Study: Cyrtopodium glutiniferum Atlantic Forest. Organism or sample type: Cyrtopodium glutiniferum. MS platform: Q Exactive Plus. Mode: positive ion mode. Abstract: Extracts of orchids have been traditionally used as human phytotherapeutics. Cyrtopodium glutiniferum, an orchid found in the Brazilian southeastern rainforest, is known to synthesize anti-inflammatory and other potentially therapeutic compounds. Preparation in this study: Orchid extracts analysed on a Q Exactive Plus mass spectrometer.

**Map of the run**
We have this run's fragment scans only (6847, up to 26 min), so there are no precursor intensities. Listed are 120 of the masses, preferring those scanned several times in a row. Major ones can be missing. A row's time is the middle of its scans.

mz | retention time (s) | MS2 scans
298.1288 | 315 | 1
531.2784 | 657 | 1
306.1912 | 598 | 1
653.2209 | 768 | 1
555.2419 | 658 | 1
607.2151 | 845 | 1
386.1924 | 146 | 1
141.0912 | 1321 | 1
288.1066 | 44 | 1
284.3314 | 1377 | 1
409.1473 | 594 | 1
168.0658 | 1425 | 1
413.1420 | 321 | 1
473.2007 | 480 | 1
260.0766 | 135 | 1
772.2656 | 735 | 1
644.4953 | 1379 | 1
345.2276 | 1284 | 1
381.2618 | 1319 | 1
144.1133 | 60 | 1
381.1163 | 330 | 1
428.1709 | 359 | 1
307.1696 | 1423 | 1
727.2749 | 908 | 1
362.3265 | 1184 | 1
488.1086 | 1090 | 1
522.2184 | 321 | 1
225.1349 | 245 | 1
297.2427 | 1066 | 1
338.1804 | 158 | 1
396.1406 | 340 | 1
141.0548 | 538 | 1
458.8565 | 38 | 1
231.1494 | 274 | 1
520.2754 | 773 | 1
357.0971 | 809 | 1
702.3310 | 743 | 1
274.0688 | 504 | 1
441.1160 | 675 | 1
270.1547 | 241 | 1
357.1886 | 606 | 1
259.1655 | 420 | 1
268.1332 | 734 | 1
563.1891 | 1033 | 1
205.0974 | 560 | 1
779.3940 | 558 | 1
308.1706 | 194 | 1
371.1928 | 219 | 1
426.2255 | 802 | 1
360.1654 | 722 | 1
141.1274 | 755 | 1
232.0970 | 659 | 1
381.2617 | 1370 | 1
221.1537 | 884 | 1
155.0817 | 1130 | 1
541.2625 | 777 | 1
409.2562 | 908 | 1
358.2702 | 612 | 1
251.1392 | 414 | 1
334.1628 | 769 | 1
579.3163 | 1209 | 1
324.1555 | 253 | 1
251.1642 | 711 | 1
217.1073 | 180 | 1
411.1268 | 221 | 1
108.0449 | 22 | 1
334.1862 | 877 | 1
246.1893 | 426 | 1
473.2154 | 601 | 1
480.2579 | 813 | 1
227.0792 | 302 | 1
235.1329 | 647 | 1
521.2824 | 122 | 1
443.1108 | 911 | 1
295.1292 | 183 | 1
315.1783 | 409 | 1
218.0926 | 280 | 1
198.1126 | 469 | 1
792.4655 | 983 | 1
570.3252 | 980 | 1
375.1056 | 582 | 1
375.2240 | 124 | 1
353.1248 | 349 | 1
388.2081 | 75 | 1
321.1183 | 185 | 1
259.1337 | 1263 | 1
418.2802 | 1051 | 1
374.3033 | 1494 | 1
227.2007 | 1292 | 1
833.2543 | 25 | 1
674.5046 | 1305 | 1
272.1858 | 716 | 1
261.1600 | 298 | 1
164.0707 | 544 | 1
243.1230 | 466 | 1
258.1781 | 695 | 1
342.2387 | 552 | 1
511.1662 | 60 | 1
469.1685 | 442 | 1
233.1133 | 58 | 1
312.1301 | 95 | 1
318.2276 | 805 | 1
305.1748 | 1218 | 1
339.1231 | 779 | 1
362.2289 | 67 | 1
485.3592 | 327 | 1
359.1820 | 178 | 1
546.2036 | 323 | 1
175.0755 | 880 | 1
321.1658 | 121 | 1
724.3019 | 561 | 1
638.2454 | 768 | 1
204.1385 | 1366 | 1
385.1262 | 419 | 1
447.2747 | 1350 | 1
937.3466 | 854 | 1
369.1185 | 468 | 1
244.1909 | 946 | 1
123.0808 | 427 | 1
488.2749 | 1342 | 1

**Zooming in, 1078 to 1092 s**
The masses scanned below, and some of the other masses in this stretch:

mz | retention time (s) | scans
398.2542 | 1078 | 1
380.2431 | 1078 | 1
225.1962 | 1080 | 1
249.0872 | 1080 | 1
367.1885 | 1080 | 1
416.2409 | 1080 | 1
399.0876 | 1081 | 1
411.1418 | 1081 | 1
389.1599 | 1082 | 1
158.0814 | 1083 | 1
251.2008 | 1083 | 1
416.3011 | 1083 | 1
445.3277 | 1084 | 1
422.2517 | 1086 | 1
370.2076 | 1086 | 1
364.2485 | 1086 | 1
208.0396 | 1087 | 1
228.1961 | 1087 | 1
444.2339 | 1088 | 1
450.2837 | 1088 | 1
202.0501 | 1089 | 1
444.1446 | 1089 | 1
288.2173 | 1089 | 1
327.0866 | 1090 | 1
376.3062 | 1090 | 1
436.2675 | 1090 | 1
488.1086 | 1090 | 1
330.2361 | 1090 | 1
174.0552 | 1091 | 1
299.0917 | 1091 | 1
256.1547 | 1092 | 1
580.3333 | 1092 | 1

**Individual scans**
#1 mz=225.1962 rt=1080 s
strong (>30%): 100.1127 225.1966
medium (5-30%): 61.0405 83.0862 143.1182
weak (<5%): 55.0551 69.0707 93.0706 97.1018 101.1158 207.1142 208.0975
Best structure, with high confidence: Dicyclohexylurea, O=C(NC1CCCCC1)NC1CCCCC1 (C13H24N2O, [M+H]+). Confidence 0.97.
Peak formulas, by exact mass: 55.0551 C4H7+; 69.0707 C5H9+; 83.0862 C6H11+; 93.0706 C7H9+; 97.1018 C7H13+; 100.1127 C6H14N+; 143.1182 C7H15N2O+ loss of C6H10; 225.1966 C13H25N2O+ precursor
Possible structures for C13H24N2O [M+H]+ (probability): Dicyclohexylurea, O=C(NC1CCCCC1)NC1CCCCC1 (97%); not listed (3%)

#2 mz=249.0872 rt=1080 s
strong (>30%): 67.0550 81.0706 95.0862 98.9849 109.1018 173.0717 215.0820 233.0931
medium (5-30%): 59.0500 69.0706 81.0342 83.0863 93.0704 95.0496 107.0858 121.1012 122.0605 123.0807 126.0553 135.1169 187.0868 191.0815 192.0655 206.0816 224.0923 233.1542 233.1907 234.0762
Best ion formula, uncertain: C12H13N2O4+. The call may need more than this one scan.

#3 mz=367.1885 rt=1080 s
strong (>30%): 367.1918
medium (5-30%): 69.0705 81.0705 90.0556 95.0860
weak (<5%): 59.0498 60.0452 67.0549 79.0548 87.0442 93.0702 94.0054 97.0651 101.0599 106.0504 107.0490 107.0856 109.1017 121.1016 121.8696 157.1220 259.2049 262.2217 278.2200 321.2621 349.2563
Likely formula C18H32O5 ([M+K]+, ion C18H32KO5+). Another ion of the same compound would help confirm this. Confidence 0.74.
Peak formulas, by exact mass: 59.0498 C3H7O+; 67.0549 C5H7+; 69.0705 C5H9+; 79.0548 C6H7+; 81.0705 C6H9+; 87.0442 C4H7O2+; 93.0702 C7H9+; 95.0860 C7H11+; 97.0651 C6H9O+; 101.0599 C5H9O2+; 107.0490 C7H7O+; 107.0856 C8H11+; 109.1017 C8H13+; 121.1016 C9H13+; 367.1918 C18H32KO5+ precursor

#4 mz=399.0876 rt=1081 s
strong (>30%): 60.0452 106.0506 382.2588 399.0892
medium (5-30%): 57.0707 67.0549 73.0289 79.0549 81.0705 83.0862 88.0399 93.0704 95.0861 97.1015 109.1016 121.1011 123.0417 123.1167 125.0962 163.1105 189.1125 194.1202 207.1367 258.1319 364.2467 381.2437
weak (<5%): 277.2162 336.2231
Low-mass fragments fit 125.0962 C8H13O+, 109.1016 C8H13+, 106.0506 C3H8NO3+, 97.1015 C7H13+, 95.0861 C7H11+, 93.0704 C7H9+, 88.0399 C3H6NO2+, 83.0862 C6H11+, 81.0705 C6H9+, 79.0549 C6H7+, 73.0289 C3H5O2+, 67.0549 C5H7+.

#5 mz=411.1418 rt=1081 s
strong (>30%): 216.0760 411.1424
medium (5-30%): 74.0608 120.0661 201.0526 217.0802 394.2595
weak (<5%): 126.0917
Likely formula C21H24O7 ([M+Na]+, ion C21H24NaO7+). Confidence 0.94.
Peak formulas, by exact mass: 201.0526 C10H10NaO3+; 216.0760 C11H13NaO3+•; 411.1424 C21H24NaO7+ precursor
Possible structures for C21H24O7 [M+Na]+ (probability): C=CCc1cc(OC)c(OC(C)C(O)c2cc(O)c3c(c2)OCO3)c(OC)c1 (in silico) (6%); C=CCc1cc(OC)c(OC(CO)C(=O)c2ccc(O)c(OC)c2)c(OC)c1 (in silico) (3%); C=CCc1cc(OC)c(OC(C)C(O)c2cc3c(cc2O)OCO3)c(OC)c1 (in silico) (3%); not listed (88%)

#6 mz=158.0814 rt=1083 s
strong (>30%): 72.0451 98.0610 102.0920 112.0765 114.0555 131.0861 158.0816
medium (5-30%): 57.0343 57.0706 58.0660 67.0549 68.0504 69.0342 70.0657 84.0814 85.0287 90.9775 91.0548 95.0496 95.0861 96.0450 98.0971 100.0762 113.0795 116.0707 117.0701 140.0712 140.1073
Likely formula C7H11NO3 ([M+H]+, ion C7H12NO3+). Confidence 0.73.
Peak formulas, by exact mass: 57.0343 C3H5O+; 57.0706 C4H9+; 58.0660 C3H8N+; 67.0549 C5H7+ loss of C2H5NO3; 68.0504 C4H6N+ loss of C3H6O3; 69.0342 C4H5O+ loss of C3H7NO2; 70.0657 C4H8N+ loss of C3H4O3; 72.0451 C3H6NO+ loss of C4H6O2; 84.0814 C5H10N+ loss of C2H2O3; 85.0287 C4H5O2+ loss of C3H7NO; 95.0496 C6H7O+ loss of CH5NO2; 96.0450 C5H6NO+ loss of C2H6O2; 98.0610 C5H8NO+ loss of C2H4O2; 100.0762 C5H10NO+ loss of C2H2O2; 102.0920 C5H12NO+ loss of C2O2; 112.0765 C6H10NO+ loss of CH2O2; 114.0555 C5H8NO2+ loss of C2H4O; 116.0707 C5H10NO2+ loss of C2H2O; 140.0712 C7H10NO2+ loss of H2O; 158.0816 C7H12NO3+ precursor

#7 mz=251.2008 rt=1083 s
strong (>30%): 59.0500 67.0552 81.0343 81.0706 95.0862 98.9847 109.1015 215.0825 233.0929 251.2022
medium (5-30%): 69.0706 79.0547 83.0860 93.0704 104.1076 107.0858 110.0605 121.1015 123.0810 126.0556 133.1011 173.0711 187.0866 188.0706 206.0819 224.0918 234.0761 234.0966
Ion formula C16H27O2+; adduct and structure open. Confidence 1.00.
Peak formulas, by exact mass: 59.0500 C3H7O+; 67.0552 C5H7+; 69.0706 C5H9+; 79.0547 C6H7+; 81.0343 C5H5O+; 81.0706 C6H9+; 83.0860 C6H11+; 93.0704 C7H9+; 95.0862 C7H11+; 107.0858 C8H11+; 109.1015 C8H13+; 121.1015 C9H13+; 123.0810 C8H11O+; 133.1011 C10H13+; 251.2022 C16H27O2+ precursor

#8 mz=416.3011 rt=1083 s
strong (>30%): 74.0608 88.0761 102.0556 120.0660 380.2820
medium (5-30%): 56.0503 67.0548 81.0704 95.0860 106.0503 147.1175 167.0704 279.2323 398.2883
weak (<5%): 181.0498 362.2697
Level 3: related to the [M+H]+ ion of a known compound, CCCCCCCCCCCCCCCC(=O)NC(CCO)C(=O)O, with +C2H2O2 (+58.0055 Da). So [M+H]+ of C22H41NO6. The link is tentative.
Peak formulas, by exact mass: 56.0503 C3H6N+; 67.0548 C5H7+; 74.0608 C3H8NO+; 81.0704 C6H9+; 95.0860 C7H11+; 102.0556 C4H8NO2+; 120.0660 C4H10NO3+; 380.2820 C22H38NO4+ loss of 2 H2O

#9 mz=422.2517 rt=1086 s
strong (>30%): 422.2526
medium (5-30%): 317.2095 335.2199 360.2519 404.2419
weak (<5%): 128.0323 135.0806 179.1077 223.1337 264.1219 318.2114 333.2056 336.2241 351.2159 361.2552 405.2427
Likely formula C21H37NO6 ([M+Na]+, ion C21H37NNaO6+). Confidence 0.97.
Peak formulas, by exact mass: 128.0323 C3H7NNaO3+; 135.0806 C9H11O+; 179.1077 C11H15O2+; 223.1337 C13H19O3+; 264.1219 C12H19NNaO4+; 317.2095 C18H30NaO3+; 333.2056 C18H30NaO4+ loss of C3H7NO2; 335.2199 C18H32NaO4+ loss of C3H5NO2; 351.2159 C18H32NaO5+ loss of C3H5NO; 360.2519 C20H35NNaO3+ loss of CH2O3; 404.2419 C21H35NNaO5+ loss of H2O; 422.2526 C21H37NNaO6+ precursor

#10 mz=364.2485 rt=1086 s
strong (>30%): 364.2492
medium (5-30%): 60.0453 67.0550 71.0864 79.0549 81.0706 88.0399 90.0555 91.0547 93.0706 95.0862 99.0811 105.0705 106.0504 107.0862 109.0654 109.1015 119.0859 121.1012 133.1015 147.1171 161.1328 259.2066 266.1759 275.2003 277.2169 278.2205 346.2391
Ion formula C21H34NO4+; adduct and structure open. Confidence 1.00.
Peak formulas, by exact mass: 60.0453 C2H6NO+; 67.0550 C5H7+; 71.0864 C5H11+; 79.0549 C6H7+; 81.0706 C6H9+; 88.0399 C3H6NO2+; 90.0555 C3H8NO2+; 91.0547 C7H7+; 93.0706 C7H9+; 95.0862 C7H11+; 99.0811 C6H11O+; 105.0705 C8H9+; 106.0504 C3H8NO3+; 107.0862 C8H11+; 109.0654 C7H9O+; 109.1015 C8H13+; 119.0859 C9H11+; 121.1012 C9H13+; 133.1015 C10H13+; 147.1171 C11H15+; 161.1328 C12H17+; 259.2066 C18H27O+; 266.1759 C15H24NO3+ loss of C6H10O; 277.2169 C18H29O2+ loss of C3H5NO2; 346.2391 C21H32NO3+ loss of H2O; 364.2492 C21H34NO4+ precursor

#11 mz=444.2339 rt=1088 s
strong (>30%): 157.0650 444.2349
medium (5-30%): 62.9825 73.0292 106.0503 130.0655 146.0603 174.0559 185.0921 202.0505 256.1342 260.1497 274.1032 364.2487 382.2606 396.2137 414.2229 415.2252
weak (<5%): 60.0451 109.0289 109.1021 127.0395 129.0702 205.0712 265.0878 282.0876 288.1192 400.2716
Low-mass fragments fit 157.0650 C11H9O+, 146.0603 C9H8NO+, 130.0655 C9H8N+, 129.0702 C10H9+, 127.0395 C6H7O3+, 109.1021 C8H13+, 109.0289 C6H5O2+, 106.0503 C3H8NO3+, 60.0451 C2H6NO+. Possible markers: 130.0655 (indole methylene).

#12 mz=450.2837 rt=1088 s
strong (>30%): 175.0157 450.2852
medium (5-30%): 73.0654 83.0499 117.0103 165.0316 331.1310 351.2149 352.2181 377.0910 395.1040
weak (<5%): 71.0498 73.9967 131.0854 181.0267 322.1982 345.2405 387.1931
Likely formula C23H41NO6 ([M+Na]+, ion C23H41NNaO6+). Another ion of the same compound would help confirm this. Confidence 0.72.
Peak formulas, by exact mass: 71.0498 C4H7O+; 73.0654 C4H9O+; 83.0499 C5H7O+; 131.0854 C10H11+; 345.2405 C20H34NaO3+; 351.2149 C18H32NaO5+ loss of C5H9NO; 450.2852 C23H41NNaO6+ precursor

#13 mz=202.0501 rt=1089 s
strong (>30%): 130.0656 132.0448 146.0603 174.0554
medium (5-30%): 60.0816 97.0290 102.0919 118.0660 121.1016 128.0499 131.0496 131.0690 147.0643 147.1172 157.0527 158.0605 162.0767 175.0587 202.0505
Ion formula C11H8NO3+; adduct and structure open. Confidence 1.00.
Peak formulas, by exact mass: 97.0290 C5H5O2+; 118.0660 C8H8N+ loss of C3O3; 128.0499 C9H6N+ loss of C2H2O3; 130.0656 C9H8N+ loss of C2O3; 131.0496 C9H7O+ loss of C2HNO2; 132.0448 C8H6NO+ loss of C3H2O2; 146.0603 C9H8NO+ loss of C2O2; 157.0527 C10H7NO+•; 158.0605 C10H8NO+ loss of CO2; 174.0554 C10H8NO2+ loss of CO; 202.0505 C11H8NO3+ precursor

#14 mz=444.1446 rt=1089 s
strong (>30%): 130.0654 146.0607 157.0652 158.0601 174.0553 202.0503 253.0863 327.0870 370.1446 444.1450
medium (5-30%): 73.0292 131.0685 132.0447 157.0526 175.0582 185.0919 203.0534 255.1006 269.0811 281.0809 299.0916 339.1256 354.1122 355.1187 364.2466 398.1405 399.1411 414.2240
Likely formula C26H21NO6 ([M+H]+, ion C26H22NO6+). Confidence 0.91.
Peak formulas, by exact mass: 73.0292 C3H5O2+; 130.0654 C9H8N+; 132.0447 C8H6NO+; 146.0607 C9H8NO+; 157.0526 C10H7NO+•; 157.0652 C11H9O+; 158.0601 C10H8NO+; 174.0553 C10H8NO2+; 202.0503 C11H8NO3+; 253.0863 C16H13O3+; 269.0811 C16H13O4+; 327.0870 C18H15O6+; 354.1122 C20H18O6+•; 355.1187 C20H19O6+ loss of C6H3N; 370.1446 C24H20NO3+ loss of C2H2O3; 398.1405 C25H20NO4+ loss of CH2O2; 444.1450 C26H22NO6+ precursor

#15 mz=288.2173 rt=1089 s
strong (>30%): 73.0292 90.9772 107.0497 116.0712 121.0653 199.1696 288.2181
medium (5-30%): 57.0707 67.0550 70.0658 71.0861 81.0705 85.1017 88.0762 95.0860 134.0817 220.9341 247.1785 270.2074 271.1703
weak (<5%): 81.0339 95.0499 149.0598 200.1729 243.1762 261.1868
Ion formula C15H30NO4+; adduct and structure open. Confidence 1.00.
Peak formulas, by exact mass: 57.0707 C4H9+; 67.0550 C5H7+; 70.0658 C4H8N+; 71.0861 C5H11+; 73.0292 C3H5O2+; 81.0339 C5H5O+; 81.0705 C6H9+; 85.1017 C6H13+; 88.0762 C4H10NO+; 95.0499 C6H7O+; 95.0860 C7H11+; 107.0497 C7H7O+; 116.0712 C5H10NO2+; 121.0653 C8H9O+; 134.0817 C5H12NO3+; 149.0598 C9H9O2+; 199.1696 C12H23O2+ loss of C3H7NO2; 270.2074 C15H28NO3+ loss of H2O; 288.2181 C15H30NO4+ precursor

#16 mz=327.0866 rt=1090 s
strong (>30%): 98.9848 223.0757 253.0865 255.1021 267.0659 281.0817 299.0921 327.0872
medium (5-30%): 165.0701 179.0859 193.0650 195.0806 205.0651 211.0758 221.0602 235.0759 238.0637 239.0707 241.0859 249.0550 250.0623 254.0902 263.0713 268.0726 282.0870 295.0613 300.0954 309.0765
Ion formula C18H15O6+; adduct and structure open. Confidence 1.00.
Peak formulas, by exact mass: 165.0701 C13H9+; 179.0859 C14H11+; 193.0650 C14H9O+; 195.0806 C14H11O+; 205.0651 C15H9O+; 211.0758 C14H11O2+; 221.0602 C15H9O2+; 223.0757 C15H11O2+; 235.0759 C16H11O2+ loss of C2H4O4; 239.0707 C15H11O3+ loss of C3H4O3; 249.0550 C16H9O3+ loss of C2H6O3; 253.0865 C16H13O3+ loss of C2H2O3; 255.1021 C16H15O3+ loss of C2O3; 263.0713 C17H11O3+ loss of CH2O2 + H2O; 267.0659 C16H11O4+ loss of C2H4O2; 281.0817 C17H13O4+ loss of CH2O2; 295.0613 C17H11O5+ loss of CH4O; 299.0921 C17H15O5+ loss of CO; 309.0765 C18H13O5+ loss of H2O; 327.0872 C18H15O6+ precursor

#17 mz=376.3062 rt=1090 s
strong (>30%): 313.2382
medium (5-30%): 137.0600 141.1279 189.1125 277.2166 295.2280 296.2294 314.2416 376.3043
Likely formula C20H38O5 ([M+NH4]+, ion C20H42NO5+). Confidence 0.84.
Peak formulas, by exact mass: 137.0600 C8H9O2+; 141.1279 C9H17O+; 189.1125 C9H17O4+; 277.2166 C18H29O2+; 295.2280 C18H31O3+; 313.2382 C18H33O4+; 376.3043 C20H42NO5+ precursor

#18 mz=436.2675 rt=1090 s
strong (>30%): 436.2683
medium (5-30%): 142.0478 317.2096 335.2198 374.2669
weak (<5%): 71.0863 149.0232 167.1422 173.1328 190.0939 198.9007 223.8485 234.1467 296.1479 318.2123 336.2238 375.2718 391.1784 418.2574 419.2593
Likely formula C22H39NO6 ([M+Na]+, ion C22H39NNaO6+). Confidence 0.99.
Peak formulas, by exact mass: 71.0863 C5H11+; 142.0478 C4H9NNaO3+; 149.0232 C8H5O3+; 167.1422 C9H20NaO+; 173.1328 C13H17+; 234.1467 C12H21NNaO2+; 296.1479 C13H23NNaO5+; 317.2096 C18H30NaO3+; 335.2198 C18H32NaO4+; 418.2574 C22H37NNaO5+ loss of H2O; 436.2683 C22H39NNaO6+ precursor

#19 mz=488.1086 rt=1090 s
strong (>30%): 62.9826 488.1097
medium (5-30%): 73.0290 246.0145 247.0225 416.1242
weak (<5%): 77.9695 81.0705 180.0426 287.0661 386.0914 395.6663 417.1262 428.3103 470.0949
Appears at about the same time as scan 14, and together they fit one molecule, C26H21NO6, as [M+H]+ there and [M+2Na-H]+ here. Going by this scan only: Low-mass fragments fit 81.0705 C6H9+, 73.0290 C3H5O2+.

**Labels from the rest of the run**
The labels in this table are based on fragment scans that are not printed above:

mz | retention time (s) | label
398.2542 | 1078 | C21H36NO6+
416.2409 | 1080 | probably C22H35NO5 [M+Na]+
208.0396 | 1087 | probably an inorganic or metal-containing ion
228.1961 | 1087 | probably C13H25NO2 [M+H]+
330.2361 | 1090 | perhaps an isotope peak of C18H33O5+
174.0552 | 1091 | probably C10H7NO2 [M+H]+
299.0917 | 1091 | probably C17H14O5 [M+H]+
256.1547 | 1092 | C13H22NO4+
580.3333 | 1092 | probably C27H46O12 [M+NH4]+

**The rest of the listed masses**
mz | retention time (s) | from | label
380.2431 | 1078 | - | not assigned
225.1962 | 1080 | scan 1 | Dicyclohexylurea, C13H24N2O [M+H]+, usually a lab contaminant
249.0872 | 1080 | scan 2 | tentatively C12H13N2O4+
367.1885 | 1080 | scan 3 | probably C18H32O5 [M+K]+
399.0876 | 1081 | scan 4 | not assigned
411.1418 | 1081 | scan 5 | probably C21H24O7 [M+Na]+
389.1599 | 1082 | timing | probably [M+H]+ of the molecule that gives 411.1418 (C21H24O7)
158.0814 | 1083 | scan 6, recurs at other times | probably C7H11NO3 [M+H]+ (perhaps background, or a peak's tail)
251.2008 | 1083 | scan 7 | C16H27O2+
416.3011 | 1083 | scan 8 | probably C22H41NO6 [M+H]+
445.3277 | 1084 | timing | probably [M+NH4]+ of the molecule that gives 450.2837 (C23H41NO6)
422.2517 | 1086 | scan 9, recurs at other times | probably C21H37NO6 [M+Na]+ (perhaps background, or a peak's tail)
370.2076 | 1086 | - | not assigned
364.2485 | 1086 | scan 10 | C21H34NO4+
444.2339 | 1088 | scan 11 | not assigned
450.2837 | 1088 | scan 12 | probably C23H41NO6 [M+Na]+
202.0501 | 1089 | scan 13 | C11H8NO3+
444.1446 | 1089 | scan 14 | probably C26H21NO6 [M+H]+
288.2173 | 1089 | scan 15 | C15H30NO4+
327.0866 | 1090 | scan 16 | C18H15O6+
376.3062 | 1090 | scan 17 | probably C20H38O5 [M+NH4]+
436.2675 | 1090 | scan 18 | probably C22H39NO6 [M+Na]+
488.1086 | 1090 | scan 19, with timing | probably [M+2Na-H]+ of the molecule that gives 444.1446 (C26H21NO6)

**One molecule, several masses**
- At 1081 s, 2 masses probably come from one molecule, C21H24O7: 411.1418 [M+Na]+ and 389.1599 [M+H]+.
- At 1088 s, 2 masses probably come from one molecule, C23H41NO6: 450.2837 [M+Na]+ and 445.3277 [M+NH4]+.
- At 1089 s, 2 masses probably come from one molecule, C26H21NO6: 444.1446 [M+H]+ and 488.1086 [M+2Na-H]+.